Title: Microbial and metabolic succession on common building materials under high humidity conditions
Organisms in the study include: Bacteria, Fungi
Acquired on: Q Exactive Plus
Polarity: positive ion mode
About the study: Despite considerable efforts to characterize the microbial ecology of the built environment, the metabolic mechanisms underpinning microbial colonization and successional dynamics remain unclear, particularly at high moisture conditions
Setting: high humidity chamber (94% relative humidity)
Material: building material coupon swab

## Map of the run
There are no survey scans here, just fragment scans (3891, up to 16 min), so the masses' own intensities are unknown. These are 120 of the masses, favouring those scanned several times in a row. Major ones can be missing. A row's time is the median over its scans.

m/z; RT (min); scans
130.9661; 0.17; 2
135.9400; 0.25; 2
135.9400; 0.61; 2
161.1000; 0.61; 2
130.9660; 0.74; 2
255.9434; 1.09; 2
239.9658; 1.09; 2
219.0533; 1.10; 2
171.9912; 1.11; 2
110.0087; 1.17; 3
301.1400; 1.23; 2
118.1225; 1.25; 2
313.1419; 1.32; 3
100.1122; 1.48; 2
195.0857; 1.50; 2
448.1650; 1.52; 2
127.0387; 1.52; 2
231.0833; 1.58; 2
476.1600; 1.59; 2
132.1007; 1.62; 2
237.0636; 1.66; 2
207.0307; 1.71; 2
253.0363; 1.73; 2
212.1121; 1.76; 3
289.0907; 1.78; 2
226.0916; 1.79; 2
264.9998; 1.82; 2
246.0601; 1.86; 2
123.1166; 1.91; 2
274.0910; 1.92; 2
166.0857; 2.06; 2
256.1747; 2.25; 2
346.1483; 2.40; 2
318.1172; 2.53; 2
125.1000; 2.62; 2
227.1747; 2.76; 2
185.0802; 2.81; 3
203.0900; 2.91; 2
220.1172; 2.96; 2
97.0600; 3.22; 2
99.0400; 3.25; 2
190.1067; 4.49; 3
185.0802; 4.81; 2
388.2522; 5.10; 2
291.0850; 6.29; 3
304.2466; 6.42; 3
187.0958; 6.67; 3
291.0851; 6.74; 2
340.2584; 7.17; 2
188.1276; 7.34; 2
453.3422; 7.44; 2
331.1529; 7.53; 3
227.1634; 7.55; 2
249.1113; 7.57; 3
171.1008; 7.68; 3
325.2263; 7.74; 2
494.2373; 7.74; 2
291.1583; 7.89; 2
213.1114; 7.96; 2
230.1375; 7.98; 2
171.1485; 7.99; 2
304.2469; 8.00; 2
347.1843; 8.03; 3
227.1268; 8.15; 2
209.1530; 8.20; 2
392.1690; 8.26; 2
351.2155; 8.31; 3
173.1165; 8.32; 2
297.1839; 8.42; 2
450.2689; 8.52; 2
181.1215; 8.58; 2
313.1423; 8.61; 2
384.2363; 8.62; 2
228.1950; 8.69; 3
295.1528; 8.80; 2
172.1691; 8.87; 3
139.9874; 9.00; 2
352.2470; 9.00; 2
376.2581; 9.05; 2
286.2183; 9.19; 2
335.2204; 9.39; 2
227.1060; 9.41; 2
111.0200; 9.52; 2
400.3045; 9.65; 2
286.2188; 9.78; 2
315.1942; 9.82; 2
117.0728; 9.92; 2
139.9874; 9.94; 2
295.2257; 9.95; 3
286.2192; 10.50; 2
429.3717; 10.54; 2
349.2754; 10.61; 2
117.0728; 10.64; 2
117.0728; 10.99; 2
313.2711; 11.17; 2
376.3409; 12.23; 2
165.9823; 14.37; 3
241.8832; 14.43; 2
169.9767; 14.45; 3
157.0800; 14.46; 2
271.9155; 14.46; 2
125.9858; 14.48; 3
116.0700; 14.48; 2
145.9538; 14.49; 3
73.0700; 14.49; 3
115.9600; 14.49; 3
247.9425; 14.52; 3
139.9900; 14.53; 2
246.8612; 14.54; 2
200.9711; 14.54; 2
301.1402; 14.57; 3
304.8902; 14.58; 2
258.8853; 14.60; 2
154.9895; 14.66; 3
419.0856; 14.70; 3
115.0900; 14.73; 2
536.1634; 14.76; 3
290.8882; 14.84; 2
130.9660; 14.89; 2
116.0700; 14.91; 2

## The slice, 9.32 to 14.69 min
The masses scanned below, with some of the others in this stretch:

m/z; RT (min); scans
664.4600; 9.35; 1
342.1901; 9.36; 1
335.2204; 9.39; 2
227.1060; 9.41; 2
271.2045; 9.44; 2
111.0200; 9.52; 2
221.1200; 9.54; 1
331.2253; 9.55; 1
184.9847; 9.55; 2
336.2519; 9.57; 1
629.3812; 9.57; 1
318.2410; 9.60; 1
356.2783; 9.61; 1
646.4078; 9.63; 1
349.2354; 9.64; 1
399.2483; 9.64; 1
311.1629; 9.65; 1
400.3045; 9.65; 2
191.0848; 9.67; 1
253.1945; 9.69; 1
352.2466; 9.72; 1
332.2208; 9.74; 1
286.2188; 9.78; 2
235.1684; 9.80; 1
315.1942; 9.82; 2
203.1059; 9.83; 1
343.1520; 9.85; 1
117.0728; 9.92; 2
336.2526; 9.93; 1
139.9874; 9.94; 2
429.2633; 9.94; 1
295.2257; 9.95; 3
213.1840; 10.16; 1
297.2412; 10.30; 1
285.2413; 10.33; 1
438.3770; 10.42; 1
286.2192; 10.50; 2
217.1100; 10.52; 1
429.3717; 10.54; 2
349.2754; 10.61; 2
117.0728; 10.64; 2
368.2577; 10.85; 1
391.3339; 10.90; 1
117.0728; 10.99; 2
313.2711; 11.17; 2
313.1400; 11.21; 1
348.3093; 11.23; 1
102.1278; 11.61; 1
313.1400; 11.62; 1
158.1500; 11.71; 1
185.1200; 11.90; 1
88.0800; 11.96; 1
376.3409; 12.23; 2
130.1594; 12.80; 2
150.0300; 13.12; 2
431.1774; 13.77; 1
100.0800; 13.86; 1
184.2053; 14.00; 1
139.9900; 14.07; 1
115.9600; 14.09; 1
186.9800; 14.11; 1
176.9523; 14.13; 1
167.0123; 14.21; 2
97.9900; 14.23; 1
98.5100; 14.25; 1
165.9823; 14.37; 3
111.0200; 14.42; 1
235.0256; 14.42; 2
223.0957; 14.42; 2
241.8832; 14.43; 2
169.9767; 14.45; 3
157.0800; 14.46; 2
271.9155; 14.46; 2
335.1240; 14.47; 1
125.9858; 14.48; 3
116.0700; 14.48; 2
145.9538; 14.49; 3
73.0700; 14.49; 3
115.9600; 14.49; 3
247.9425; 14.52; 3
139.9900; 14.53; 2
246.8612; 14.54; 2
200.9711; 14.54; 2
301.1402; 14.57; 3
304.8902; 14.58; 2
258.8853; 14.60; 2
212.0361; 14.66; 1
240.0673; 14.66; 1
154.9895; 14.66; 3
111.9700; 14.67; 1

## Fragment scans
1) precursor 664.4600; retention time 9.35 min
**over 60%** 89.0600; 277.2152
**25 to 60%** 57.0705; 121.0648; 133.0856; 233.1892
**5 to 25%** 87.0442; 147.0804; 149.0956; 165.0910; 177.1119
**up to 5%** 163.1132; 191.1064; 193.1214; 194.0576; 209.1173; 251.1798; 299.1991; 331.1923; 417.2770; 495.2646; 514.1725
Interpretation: C34H66NO11+; most likely C34H62O11 as [M+NH4]+. No structure assigned. (p = 0.97).
Fragment ions: 57.0705: C4H9+ | 87.0442: C4H7O2+ | 89.0600: C4H9O2+ | 121.0648: C8H9O+ | 133.0856: C6H13O3+ | 147.0804: C10H11O+ | 149.0956: C10H13O+ | 165.0910: C10H13O2+ | 177.1119: C8H17O4+ | 191.1064: C12H15O2+ | 193.1214: C12H17O2+ | 209.1173: C12H17O3+ | 233.1892: C16H25O+ | 277.2152: C18H29O2+ | 299.1991: C20H27O2+
Candidates for C34H62O11 [M+NH4]+, with the chance of each: Oxtoxynol-10, CC(C)(C)CC(C)(C)c1ccc(OCCOCCOCCOCCOCCOCCOCCOCCOCCOCCO)cc1 48% | CCCCCCCCc1ccc(OCCOCCOCCOCCOCCOCCOCCOCCOCCOCCO)cc1 10% | other 42%

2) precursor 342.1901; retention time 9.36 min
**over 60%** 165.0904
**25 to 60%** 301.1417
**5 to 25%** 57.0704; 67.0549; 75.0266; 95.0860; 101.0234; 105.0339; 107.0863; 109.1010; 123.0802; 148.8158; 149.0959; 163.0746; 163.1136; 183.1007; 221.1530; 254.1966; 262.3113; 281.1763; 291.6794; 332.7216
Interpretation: Ranked ion formulas (unconfirmed): C17H28NO6+ 0.46. Fragments with one fitting formula: 109.1010 C8H13+, 107.0863 C8H11+, 101.0234 C4H5O3+, 95.0860 C7H11+, 67.0549 C5H7+, 57.0704 C4H9+.

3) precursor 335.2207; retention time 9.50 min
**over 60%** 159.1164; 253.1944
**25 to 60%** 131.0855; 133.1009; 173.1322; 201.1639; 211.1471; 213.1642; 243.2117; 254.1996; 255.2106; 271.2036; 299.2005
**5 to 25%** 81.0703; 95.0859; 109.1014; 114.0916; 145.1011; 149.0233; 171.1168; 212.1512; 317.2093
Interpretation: Ion formula C20H31O4+; adduct and structure open. (p = 1.00).
Fragment ions: 81.0703: C6H9+ | 95.0859: C7H11+ | 109.1014: C8H13+ | 131.0855: C10H11+ | 133.1009: C10H13+ | 145.1011: C11H13+ (C9H18O4 lost) | 149.0233: C8H5O3+ (C12H26O lost) | 159.1164: C12H15+ (C8H16O4 lost) | 171.1168: C13H15+ (C7H16O4 lost) | 173.1322: C13H17+ (C7H14O4 lost) | 201.1639: C15H21+ (C5H10O4 lost) | 213.1642: C16H21+ (C4H10O4 lost) | 243.2117: C18H27+ (C2H4O4 lost) | 253.1944: C19H25+ | 255.2106: C19H27+ (CH4O4 lost) | 299.2005: C20H27O2+ (2 H2O lost) | 317.2093: C20H29O3+ (H2O lost)

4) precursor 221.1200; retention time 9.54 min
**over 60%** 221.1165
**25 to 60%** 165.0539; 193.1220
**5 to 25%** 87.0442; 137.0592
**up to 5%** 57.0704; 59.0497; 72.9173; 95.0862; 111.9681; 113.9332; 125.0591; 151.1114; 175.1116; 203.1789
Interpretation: Fragments with one fitting formula: 87.0442 C4H7O2+, 59.0497 C3H7O+, 57.0704 C4H9+.

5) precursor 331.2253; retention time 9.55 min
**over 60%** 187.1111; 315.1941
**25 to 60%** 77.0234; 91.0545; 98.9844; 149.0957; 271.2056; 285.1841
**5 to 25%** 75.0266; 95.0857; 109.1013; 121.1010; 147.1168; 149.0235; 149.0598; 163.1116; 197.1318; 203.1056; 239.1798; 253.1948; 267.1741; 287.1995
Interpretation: C21H31O3+; most likely C21H30O3 as [M+H]+. No structure assigned. (p = 0.95). Likely class: Prenol lipids.
Fragment ions: 77.0234: C2H5O3+ | 91.0545: C7H7+ | 95.0857: C7H11+ | 109.1013: C8H13+ | 121.1010: C9H13+ | 147.1168: C11H15+ (C10H16O3 lost) | 149.0235: C8H5O3+ (C13H26 lost) | 149.0598: C9H9O2+ (C12H22O lost) | 149.0957: C10H13O+ (C11H18O2 lost) | 163.1116: C11H15O+ (C10H16O2 lost) | 187.1111: C13H15O+ (C8H16O2 lost) | 197.1318: C15H17+ (C6H14O3 lost) | 203.1056: C13H15O2+ (C8H16O lost) | 239.1798: C18H23+ (C3H8O3 lost) | 253.1948: C19H25+ (C2H6O3 lost) | 267.1741: C19H23O+ | 271.2056: C19H27O+ (C2H4O2 lost) | 285.1841: C19H25O2+ (C2H6O lost) | 287.1995: C19H27O2+ (C2H4O lost) | 315.1941: C20H27O3+ (CH4 lost)

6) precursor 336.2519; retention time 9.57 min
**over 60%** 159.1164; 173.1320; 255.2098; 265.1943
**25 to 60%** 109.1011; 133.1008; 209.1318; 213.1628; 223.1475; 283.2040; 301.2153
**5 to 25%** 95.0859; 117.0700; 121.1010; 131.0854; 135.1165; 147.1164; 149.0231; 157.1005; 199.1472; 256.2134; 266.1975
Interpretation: Ion formula C20H34NO3+; adduct and structure open. This ion alone may not settle the call. (p = 0.91).
Fragment ions: 95.0859: C7H11+ | 109.1011: C8H13+ | 117.0700: C9H9+ | 121.1010: C9H13+ | 131.0854: C10H11+ | 133.1008: C10H13+ | 135.1165: C10H15+ | 147.1164: C11H15+ (C9H19NO3 lost) | 149.0231: C8H5O3+ | 157.1005: C12H13+ | 159.1164: C12H15+ (C8H19NO3 lost) | 173.1320: C13H17+ (C7H17NO3 lost) | 223.1475: C17H19+ | 255.2098: C19H27+ | 265.1943: C20H25+ | 283.2040: C20H27O+ (2 H2O + NH3 lost) | 301.2153: C20H29O2+ (H2O + NH3 lost)

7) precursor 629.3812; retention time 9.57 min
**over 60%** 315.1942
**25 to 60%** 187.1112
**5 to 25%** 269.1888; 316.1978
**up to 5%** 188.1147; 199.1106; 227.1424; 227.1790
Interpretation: Ion formula C40H53O6+; adduct and structure open. (p = 0.96). Likely class: Prenol lipids.
Fragment ions: 187.1112: C13H15O+ | 269.1888: C19H25O+ | 315.1942: C20H27O3+

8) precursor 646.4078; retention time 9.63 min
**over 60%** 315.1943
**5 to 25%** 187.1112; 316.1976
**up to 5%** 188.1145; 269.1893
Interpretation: Tentatively CC(C)c1ccc2c(c1)C(=O)CC1C(C)(C(=O)O)CCCC21C or a related isomer (C20H26O3, [2M+NH4]+). This ion alone may not settle the call. (p = 0.68).
Fragment ions: 187.1112: C13H15O+ | 315.1943: C20H27O3+

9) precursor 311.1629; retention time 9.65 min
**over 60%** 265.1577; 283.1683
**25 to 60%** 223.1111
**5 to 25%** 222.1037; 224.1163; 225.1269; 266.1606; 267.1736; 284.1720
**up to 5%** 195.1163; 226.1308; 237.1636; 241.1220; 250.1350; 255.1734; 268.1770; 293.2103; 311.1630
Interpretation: Ion formula C20H23O3+; adduct and structure open. (p = 0.97).
Fragment ions: 223.1111: C16H15O+ (C4H8O2 lost) | 225.1269: C16H17O+ (C4H6O2 lost) | 265.1577: C19H21O+ (CH2O2 lost) | 267.1736: C19H23O+ (CO2 lost) | 283.1683: C19H23O2+ (CO lost) | 311.1630: C20H23O3+ precursor

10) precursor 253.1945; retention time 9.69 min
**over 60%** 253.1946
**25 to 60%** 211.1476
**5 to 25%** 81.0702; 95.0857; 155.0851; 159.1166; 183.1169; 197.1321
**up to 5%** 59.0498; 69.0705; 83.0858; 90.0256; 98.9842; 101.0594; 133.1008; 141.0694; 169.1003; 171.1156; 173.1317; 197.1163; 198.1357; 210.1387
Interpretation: Ion formula C19H25+; adduct and structure open. (p = 1.00).
Fragment ions: 69.0705: C5H9+ (C14H16 lost) | 81.0702: C6H9+ (C13H16 lost) | 83.0858: C6H11+ (C13H14 lost) | 95.0857: C7H11+ (C12H14 lost) | 133.1008: C10H13+ (C9H12 lost) | 141.0694: C11H9+ (C8H16 lost) | 155.0851: C12H11+ (C7H14 lost) | 159.1166: C12H15+ (C7H10 lost) | 169.1003: C13H13+ (C6H12 lost) | 173.1317: C13H17+ (C6H8 lost) | 183.1169: C14H15+ (C5H10 lost) | 197.1321: C15H17+ (C4H8 lost) | 211.1476: C16H19+ (C3H6 lost) | 253.1946: C19H25+ precursor

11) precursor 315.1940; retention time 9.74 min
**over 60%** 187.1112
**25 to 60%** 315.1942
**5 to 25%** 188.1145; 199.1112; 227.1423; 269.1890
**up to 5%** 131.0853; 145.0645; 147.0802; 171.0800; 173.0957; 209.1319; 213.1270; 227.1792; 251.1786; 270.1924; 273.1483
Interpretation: [M+H]+, C20H26O3, CC(C)c1ccc2c(c1)C(=O)CC1C(C)(C(=O)O)CCCC21C, 1,4a-dimethyl-9-oxo-7-propan-2-yl-3,4,10,10a-tetrahydro-2H-phenanthrene-1-carboxylic acid [level 2].
Fragment ions: 131.0853: C10H11+ (C10H16O3 lost) | 145.0645: C10H9O+ (C10H18O2 lost) | 147.0802: C10H11O+ (C10H16O2 lost) | 171.0800: C12H11O+ (C8H16O2 lost) | 173.0957: C12H13O+ (C8H14O2 lost) | 187.1112: C13H15O+ (C7H12O2 lost) | 199.1112: C14H15O+ (C6H12O2 lost) | 209.1319: C16H17+ (C4H10O3 lost) | 213.1270: C15H17O+ (C5H10O2 lost) | 227.1423: C16H19O+ (C4H8O2 lost) | 227.1792: C17H23+ (C3H4O3 lost) | 251.1786: C19H23+ (CH2O2 + H2O lost) | 269.1890: C19H25O+ (CH2O2 lost) | 273.1483: C17H21O3+ (C3H6 lost) | 315.1942: C20H27O3+ precursor

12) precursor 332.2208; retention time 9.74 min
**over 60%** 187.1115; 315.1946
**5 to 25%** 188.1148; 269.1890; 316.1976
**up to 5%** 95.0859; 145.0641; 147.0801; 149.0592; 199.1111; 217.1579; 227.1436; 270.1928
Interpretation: Appears at about the same time as scan 11, and the two masses fit one molecule, C20H26O3, as [M+H]+ there and [M+NH4]+ here. So this ion is probably C20H30NO3+.
Fragment ions: 187.1115: C13H15O+ (C7H15NO2 lost) | 269.1890: C19H25O+ (CH5NO2 lost) | 315.1946: C20H27O3+ (NH3 lost)

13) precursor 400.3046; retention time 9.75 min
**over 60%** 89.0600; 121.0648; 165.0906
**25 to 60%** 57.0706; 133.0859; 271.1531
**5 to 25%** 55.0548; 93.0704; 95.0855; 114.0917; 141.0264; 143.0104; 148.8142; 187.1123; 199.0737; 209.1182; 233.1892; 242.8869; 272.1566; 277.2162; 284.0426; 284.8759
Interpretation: Ion formula C22H42NO5+; adduct and structure open. (p = 1.00).
Fragment ions: 55.0548: C4H7+ | 57.0706: C4H9+ | 93.0704: C7H9+ | 95.0855: C7H11+ | 121.0648: C8H9O+ | 165.0906: C10H13O2+ | 187.1123: C13H15O+ | 209.1182: C12H17O3+ | 271.1531: C14H23O5+ (C8H19N lost)

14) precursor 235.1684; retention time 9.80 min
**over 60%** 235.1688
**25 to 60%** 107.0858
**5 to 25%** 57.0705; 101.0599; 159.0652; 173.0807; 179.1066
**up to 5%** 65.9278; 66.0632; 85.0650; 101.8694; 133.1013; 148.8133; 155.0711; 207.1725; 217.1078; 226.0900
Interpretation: C15H23O2+; most likely C15H22O2 as [M+H]+. No structure assigned. (p = 0.98). Likely class: Benzene and substituted derivatives.
Fragment ions: 57.0705: C4H9+ (C11H14O2 lost) | 85.0650: C5H9O+ (C10H14O lost) | 101.0599: C5H9O2+ (C10H14 lost) | 107.0858: C8H11+ (C7H12O2 lost) | 133.1013: C10H13+ (C5H10O2 lost) | 179.1066: C11H15O2+ (C4H8 lost) | 235.1688: C15H23O2+ precursor
Candidates for C15H22O2 [M+H]+, with the chance of each: 3,5-Ditert-butyl-4-hydroxybenzaldehyde, CC(C)(C)c1cc(C=O)cc(C(C)(C)C)c1O 30% | 3,5-Di-tert-butylsalicylaldehyde, CC(C)(C)c1cc(C=O)c(O)c(C(C)(C)C)c1 7% | other 63%

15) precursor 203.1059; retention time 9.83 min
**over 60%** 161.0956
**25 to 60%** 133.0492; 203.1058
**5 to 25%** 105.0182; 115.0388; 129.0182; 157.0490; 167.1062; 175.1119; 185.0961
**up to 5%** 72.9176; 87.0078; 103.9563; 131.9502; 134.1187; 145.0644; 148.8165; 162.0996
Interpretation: Tentative composition C13H15O2+. (p = 0.52).
Fragment ions: 161.0956: C11H13O+ (C2H2O lost) | 175.1119: C12H15O+ (CO lost) | 185.0961: C13H13O+ (H2O lost) | 203.1058: C13H15O2+ precursor
Candidates for C13H14O2 [M+H]+, with the chance of each: CC(=O)c1ccc2c(c1)C=CC(C)(C)O2 10% | octadecanoyl-[ACP], C=C(C)C1Cc2cc(C(C)=O)ccc2O1 8% | other 82%

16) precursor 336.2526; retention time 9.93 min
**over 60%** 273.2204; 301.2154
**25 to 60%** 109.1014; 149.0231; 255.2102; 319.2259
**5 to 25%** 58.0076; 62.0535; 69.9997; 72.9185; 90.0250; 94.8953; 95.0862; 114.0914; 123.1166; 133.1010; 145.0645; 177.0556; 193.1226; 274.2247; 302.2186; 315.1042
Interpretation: Ion formula C20H34NO3+; adduct and structure open. (p = 1.00).
Fragment ions: 95.0862: C7H11+ | 109.1014: C8H13+ | 123.1166: C9H15+ | 133.1010: C10H13+ | 145.0645: C10H9O+ | 149.0231: C8H5O3+ | 193.1226: C12H17O2+ (C8H17NO lost) | 255.2102: C19H27+ | 273.2204: C19H29O+ (CH5NO2 lost) | 301.2154: C20H29O2+ (H2O + NH3 lost) | 319.2259: C20H31O3+ (NH3 lost)

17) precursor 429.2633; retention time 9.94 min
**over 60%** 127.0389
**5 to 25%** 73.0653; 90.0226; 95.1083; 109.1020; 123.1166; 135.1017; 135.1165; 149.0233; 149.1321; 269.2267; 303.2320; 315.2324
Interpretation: Tentative composition C26H37O5+. (p = 0.58).
Fragment ions: 73.0653: C4H9O+ | 109.1020: C8H13+ | 123.1166: C9H15+ | 127.0389: C6H7O3+ | 135.1017: C6H15O3+ | 135.1165: C10H15+ | 149.0233: C8H5O3+ | 149.1321: C11H17+ | 269.2267: C20H29+ (C6H8O5 lost) | 303.2320: C20H31O2+ (C6H6O3 lost) | 315.2324: C21H31O2+ (C5H6O3 lost)

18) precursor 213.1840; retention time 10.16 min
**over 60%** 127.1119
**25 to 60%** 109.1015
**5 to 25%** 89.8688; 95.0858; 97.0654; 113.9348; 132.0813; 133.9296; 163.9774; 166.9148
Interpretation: Ion formula C13H25O2+; adduct and structure open. (p = 0.96).
Fragment ions: 95.0858: C7H11+ (C6H14O2 lost) | 97.0654: C6H9O+ (C7H16O lost) | 109.1015: C8H13+ (C5H12O2 lost) | 127.1119: C8H15O+ (C5H10O lost)
Candidates for C13H24O2 [M+H]+, with the chance of each: 2,4,6-trimethyl-2-(4-methylpent-3-enyl)-1,3-dioxane, CC(C)=CCCC1(C)OC(C)CC(C)O1 14% | other 86%

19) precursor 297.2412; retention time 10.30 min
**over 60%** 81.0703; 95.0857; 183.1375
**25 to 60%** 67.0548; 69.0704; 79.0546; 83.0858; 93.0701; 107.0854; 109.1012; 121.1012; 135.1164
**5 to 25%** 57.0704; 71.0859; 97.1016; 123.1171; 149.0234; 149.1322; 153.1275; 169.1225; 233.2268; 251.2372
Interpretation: Ion formula C18H33O3+; adduct and structure open. (p = 1.00).
Fragment ions: 57.0704: C4H9+ | 67.0548: C5H7+ | 69.0704: C5H9+ | 71.0859: C5H11+ | 79.0546: C6H7+ | 81.0703: C6H9+ | 83.0858: C6H11+ | 93.0701: C7H9+ | 95.0857: C7H11+ | 97.1016: C7H13+ | 107.0854: C8H11+ (C10H22O3 lost) | 109.1012: C8H13+ (C10H20O3 lost) | 121.1012: C9H13+ (C9H20O3 lost) | 123.1171: C9H15+ (C9H18O3 lost) | 135.1164: C10H15+ (C8H18O3 lost) | 149.1322: C11H17+ (C7H16O3 lost) | 153.1275: C10H17O+ (C8H16O2 lost) | 169.1225: C10H17O2+ (C8H16O lost) | 183.1375: C11H19O2+ (C7H14O lost) | 233.2268: C17H29+ (CH2O2 + H2O lost) | 251.2372: C17H31O+ (CH2O2 lost)

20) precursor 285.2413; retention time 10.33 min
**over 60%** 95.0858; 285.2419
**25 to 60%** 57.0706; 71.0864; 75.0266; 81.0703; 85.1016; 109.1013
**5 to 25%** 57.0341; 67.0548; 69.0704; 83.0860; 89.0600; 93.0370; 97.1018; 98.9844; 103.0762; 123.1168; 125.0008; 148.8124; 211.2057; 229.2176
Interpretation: Ion formula C17H33O3+; adduct and structure open. (p = 1.00). Likely class: Glycerolipids.
Fragment ions: 57.0341: C3H5O+ | 57.0706: C4H9+ | 67.0548: C5H7+ | 69.0704: C5H9+ | 71.0864: C5H11+ | 81.0703: C6H9+ | 83.0860: C6H11+ | 85.1016: C6H13+ | 95.0858: C7H11+ (C10H22O3 lost) | 97.1018: C7H13+ (C10H20O3 lost) | 103.0762: C5H11O2+ (C12H22O lost) | 109.1013: C8H13+ (C9H20O3 lost) | 123.1168: C9H15+ (C8H18O3 lost) | 211.2057: C14H27O+ (C3H6O2 lost) | 285.2419: C17H33O3+ precursor

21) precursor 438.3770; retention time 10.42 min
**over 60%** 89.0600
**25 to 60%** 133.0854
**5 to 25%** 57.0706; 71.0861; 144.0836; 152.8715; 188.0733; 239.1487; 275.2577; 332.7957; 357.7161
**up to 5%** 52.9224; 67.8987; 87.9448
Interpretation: C23H52NO6+; most likely C23H48O6 as [M+NH4]+. No structure assigned. (p = 0.92).
Fragment ions: 57.0706: C4H9+ | 71.0861: C5H11+ | 239.1487: C10H23O6+ (C13H29N lost) | 275.2577: C16H35O3+ (C7H17NO3 lost)

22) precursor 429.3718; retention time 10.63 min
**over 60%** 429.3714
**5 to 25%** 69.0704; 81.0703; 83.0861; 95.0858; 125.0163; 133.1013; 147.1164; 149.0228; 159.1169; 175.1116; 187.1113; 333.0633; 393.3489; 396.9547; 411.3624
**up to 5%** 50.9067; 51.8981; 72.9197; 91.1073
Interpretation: Ion formula C29H49O2+; adduct and structure open. (p = 0.96).
Fragment ions: 69.0704: C5H9+ | 81.0703: C6H9+ | 83.0861: C6H11+ | 95.0858: C7H11+ | 133.1013: C10H13+ | 147.1164: C11H15+ | 159.1169: C12H15+ | 175.1116: C12H15O+ | 187.1113: C13H15O+ | 393.3489: C29H45+ (2 H2O lost) | 411.3624: C29H47O+ (H2O lost) | 429.3714: C29H49O2+ precursor

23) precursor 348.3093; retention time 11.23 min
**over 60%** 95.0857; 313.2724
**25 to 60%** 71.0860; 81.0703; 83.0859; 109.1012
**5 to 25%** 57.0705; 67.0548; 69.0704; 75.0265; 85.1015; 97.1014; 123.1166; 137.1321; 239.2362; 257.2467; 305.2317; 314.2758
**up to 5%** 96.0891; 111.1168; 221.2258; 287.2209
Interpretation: [M+NH4]+ of C19H38O4. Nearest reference: MG 16:0; the fit is partial. The spectrum gives chain length, not branching or attachment site.
Fragment ions: 71.0860: C5H11+ | 81.0703: C6H9+ | 83.0859: C6H11+ | 85.1015: C6H13+ | 95.0857: C7H11+ | 97.1014: C7H13+ | 109.1012: C8H13+ | 111.1168: C8H15+ | 123.1166: C9H15+ | 137.1321: C10H17+ | 239.2362: C16H31O+ | 257.2467: C16H33O2+ (C3H9NO2 lost) | 313.2724: C19H37O3+ (H2O + NH3 lost)

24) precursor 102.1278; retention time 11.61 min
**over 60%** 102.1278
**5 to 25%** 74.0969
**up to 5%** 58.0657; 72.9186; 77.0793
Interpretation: C6H16N+; most likely C6H15N as [M+H]+. No structure assigned. (p = 0.97). Likely class: Organonitrogen compounds.
Fragment ions: 58.0657: C3H8N+ (C3H8 lost) | 74.0969: C4H12N+ (C2H4 lost) | 102.1278: C6H16N+ precursor
Candidates for C6H15N [M+H]+, with the chance of each: Triethylamine, CCN(CC)CC 41% | hexylamine, CCCCCCN 19% | other 40%

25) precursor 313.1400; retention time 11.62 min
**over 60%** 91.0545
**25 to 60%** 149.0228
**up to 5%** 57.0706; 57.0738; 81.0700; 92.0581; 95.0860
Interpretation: [M+H]+ of C19H20O4: Benzyl butyl phthalate, CCCCOC(=O)c1ccccc1C(=O)OCc1ccccc1, or an isomer much like it. (p = 0.96). Likely class: Benzene and substituted derivatives.
Fragment ions: 57.0706: C4H9+ | 91.0545: C7H7+ | 149.0228: C8H5O3+ (C11H16O lost)
Candidates for C19H20O4 [M+H]+, with the chance of each: Benzyl butyl phthalate, CCCCOC(=O)c1ccccc1C(=O)OCc1ccccc1 47% | other 53%

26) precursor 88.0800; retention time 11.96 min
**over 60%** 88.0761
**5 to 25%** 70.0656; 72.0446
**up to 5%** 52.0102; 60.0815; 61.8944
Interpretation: Not annotated.

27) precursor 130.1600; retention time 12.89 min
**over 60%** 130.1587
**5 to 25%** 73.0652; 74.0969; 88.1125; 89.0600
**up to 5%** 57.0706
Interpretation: Ion formula C8H20N+; adduct and structure open. (p = 0.92). Likely class: Organonitrogen compounds.
Fragment ions: 57.0706: C4H9+ (C4H11N lost) | 74.0969: C4H12N+ (C4H8 lost) | 88.1125: C5H14N+ (C3H6 lost) | 130.1587: C8H20N+ precursor

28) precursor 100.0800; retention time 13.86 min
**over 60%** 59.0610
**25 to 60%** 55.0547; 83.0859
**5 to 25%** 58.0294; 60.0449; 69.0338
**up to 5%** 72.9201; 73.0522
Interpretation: Unknown.

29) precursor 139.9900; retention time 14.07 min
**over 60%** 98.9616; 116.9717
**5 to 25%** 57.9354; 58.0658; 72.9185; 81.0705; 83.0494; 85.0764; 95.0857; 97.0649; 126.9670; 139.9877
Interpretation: Reads as inorganic or metal-containing ion. (p = 0.80)

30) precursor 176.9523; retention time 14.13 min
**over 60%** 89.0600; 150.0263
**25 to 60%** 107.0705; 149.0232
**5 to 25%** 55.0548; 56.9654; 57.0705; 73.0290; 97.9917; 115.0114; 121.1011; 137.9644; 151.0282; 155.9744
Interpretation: No annotation.

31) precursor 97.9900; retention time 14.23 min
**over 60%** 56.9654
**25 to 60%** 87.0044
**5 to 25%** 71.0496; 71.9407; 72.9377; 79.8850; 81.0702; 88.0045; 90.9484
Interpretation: No annotation.

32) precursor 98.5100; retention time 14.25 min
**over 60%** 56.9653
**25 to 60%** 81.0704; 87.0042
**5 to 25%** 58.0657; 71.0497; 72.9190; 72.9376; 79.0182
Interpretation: No confident match or formula.

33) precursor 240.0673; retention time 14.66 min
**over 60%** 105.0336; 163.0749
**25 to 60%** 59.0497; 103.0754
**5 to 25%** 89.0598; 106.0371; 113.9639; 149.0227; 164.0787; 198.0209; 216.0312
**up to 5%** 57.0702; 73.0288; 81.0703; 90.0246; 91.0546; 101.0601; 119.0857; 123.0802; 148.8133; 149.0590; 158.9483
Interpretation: Ranked ion formulas (unconfirmed): C11H14NO3S+ 0.50. Fragments with one fitting formula: 89.0598 C4H9O2+, 59.0497 C3H7O+.

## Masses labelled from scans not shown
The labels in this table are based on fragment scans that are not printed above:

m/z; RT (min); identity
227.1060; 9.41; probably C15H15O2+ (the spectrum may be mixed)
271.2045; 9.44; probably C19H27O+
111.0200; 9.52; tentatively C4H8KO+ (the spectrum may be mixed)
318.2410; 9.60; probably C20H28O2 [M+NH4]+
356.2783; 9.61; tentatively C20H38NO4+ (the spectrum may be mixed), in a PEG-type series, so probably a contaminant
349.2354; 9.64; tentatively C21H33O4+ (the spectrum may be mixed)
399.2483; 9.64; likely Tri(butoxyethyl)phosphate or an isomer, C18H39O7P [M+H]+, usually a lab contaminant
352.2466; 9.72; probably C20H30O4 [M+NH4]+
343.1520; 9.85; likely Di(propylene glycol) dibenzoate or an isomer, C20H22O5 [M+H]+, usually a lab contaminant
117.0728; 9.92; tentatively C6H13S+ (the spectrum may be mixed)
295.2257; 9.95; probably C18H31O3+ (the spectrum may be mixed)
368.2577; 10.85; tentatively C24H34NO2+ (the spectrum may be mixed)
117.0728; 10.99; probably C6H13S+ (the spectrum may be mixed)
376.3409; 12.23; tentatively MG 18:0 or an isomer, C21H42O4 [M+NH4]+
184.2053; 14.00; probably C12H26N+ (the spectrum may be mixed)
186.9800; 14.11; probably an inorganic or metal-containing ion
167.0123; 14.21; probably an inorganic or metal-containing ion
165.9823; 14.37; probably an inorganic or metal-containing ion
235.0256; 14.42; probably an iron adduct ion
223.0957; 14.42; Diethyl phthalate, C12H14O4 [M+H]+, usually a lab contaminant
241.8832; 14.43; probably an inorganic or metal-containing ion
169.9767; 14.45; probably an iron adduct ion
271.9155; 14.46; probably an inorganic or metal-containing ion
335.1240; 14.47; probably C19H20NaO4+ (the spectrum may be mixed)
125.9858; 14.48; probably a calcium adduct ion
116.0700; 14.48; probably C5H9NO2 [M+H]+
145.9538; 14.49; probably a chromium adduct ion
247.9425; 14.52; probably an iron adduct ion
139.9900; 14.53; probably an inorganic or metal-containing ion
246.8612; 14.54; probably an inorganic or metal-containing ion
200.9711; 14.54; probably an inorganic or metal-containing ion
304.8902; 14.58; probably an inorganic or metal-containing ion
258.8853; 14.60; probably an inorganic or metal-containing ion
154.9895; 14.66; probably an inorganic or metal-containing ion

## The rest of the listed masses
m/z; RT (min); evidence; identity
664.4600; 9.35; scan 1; probably C34H62O11 [M+NH4]+, in a PEG-type series, so probably a contaminant
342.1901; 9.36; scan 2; no label
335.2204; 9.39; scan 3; C20H31O4+
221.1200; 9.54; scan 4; no label
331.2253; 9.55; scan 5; probably C21H30O3 [M+H]+
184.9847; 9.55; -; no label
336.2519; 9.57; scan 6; probably C20H34NO3+
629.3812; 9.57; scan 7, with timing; probably [2M+H]+ of the molecule that gives 646.4078 (tentatively CC(C)c1ccc2c(c1)C(=O)CC1C(C)(C(=O)O)CCCC21C or an isomer)
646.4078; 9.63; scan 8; tentatively CC(C)c1ccc2c(c1)C(=O)CC1C(C)(C(=O)O)CCCC21C or an isomer, C20H26O3 [2M+NH4]+
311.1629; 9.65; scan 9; C20H23O3+
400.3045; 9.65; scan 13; C22H42NO5+, in a PEG-type series, so probably a contaminant
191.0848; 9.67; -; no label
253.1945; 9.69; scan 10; C19H25+
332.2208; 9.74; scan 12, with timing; probably [M+NH4]+ of the molecule that gives 315.1942 (C20H26O3)
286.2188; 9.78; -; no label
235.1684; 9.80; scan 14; probably C15H22O2 [M+H]+
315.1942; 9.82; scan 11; putatively 1,4a-dimethyl-9-oxo-7-propan-2-yl-3,4,10,10a-tetrahydro-2H-phenanthrene-1-carboxylic acid, C20H26O3 [M+H]+
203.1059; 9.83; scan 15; tentatively C13H15O2+
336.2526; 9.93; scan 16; C20H34NO3+
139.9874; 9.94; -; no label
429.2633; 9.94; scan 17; tentatively C26H37O5+
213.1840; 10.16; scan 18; C13H25O2+
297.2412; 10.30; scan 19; C18H33O3+
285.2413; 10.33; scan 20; C17H33O3+
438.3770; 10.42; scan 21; probably C23H48O6 [M+NH4]+
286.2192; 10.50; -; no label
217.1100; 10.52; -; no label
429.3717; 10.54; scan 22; C29H49O2+
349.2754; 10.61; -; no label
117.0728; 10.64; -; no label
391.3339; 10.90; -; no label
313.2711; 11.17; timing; probably [M+H-H2O]+ of the molecule that gives 348.3093 (tentatively MG 16:0 or an isomer)
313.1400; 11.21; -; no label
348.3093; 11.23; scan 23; tentatively MG 16:0 or an isomer, C19H38O4 [M+NH4]+
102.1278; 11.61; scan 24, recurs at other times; probably C6H15N [M+H]+ (perhaps background, or a peak's tail)
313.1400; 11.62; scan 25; Benzyl butyl phthalate or an isomer, C19H20O4 [M+H]+, usually a lab contaminant
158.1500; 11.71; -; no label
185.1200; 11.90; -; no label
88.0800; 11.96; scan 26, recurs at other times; no label (perhaps background, or a peak's tail)
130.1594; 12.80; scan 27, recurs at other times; C8H20N+ (perhaps background, or a peak's tail)
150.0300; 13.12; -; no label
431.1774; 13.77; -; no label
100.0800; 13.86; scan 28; no label
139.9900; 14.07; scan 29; probably an inorganic or metal-containing ion
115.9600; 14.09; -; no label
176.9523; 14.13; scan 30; no label
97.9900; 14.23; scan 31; no label
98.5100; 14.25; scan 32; no label
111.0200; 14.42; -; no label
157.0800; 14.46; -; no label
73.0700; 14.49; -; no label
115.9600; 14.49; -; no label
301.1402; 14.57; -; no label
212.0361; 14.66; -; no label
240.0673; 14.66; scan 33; no label
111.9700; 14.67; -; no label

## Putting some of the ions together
- At 9.63 min, 2 masses probably come from one molecule, tentatively CC(C)c1ccc2c(c1)C(=O)CC1C(C)(C(=O)O)CCCC21C or an isomer (C20H26O3): 646.4078 [2M+NH4]+ and 629.3812 [2M+H]+.
- At 9.82 min, 2 masses probably come from one molecule, putatively 1,4a-dimethyl-9-oxo-7-propan-2-yl-3,4,10,10a-tetrahydro-2H-phenanthrene-1-carboxylic acid (C20H26O3): 315.1942 [M+H]+ and 332.2208 [M+NH4]+.
- At 11.23 min, 2 masses probably come from one molecule, tentatively MG 16:0 or an isomer (C19H38O4): 348.3093 [M+NH4]+ and 313.2711 [M+H-H2O]+.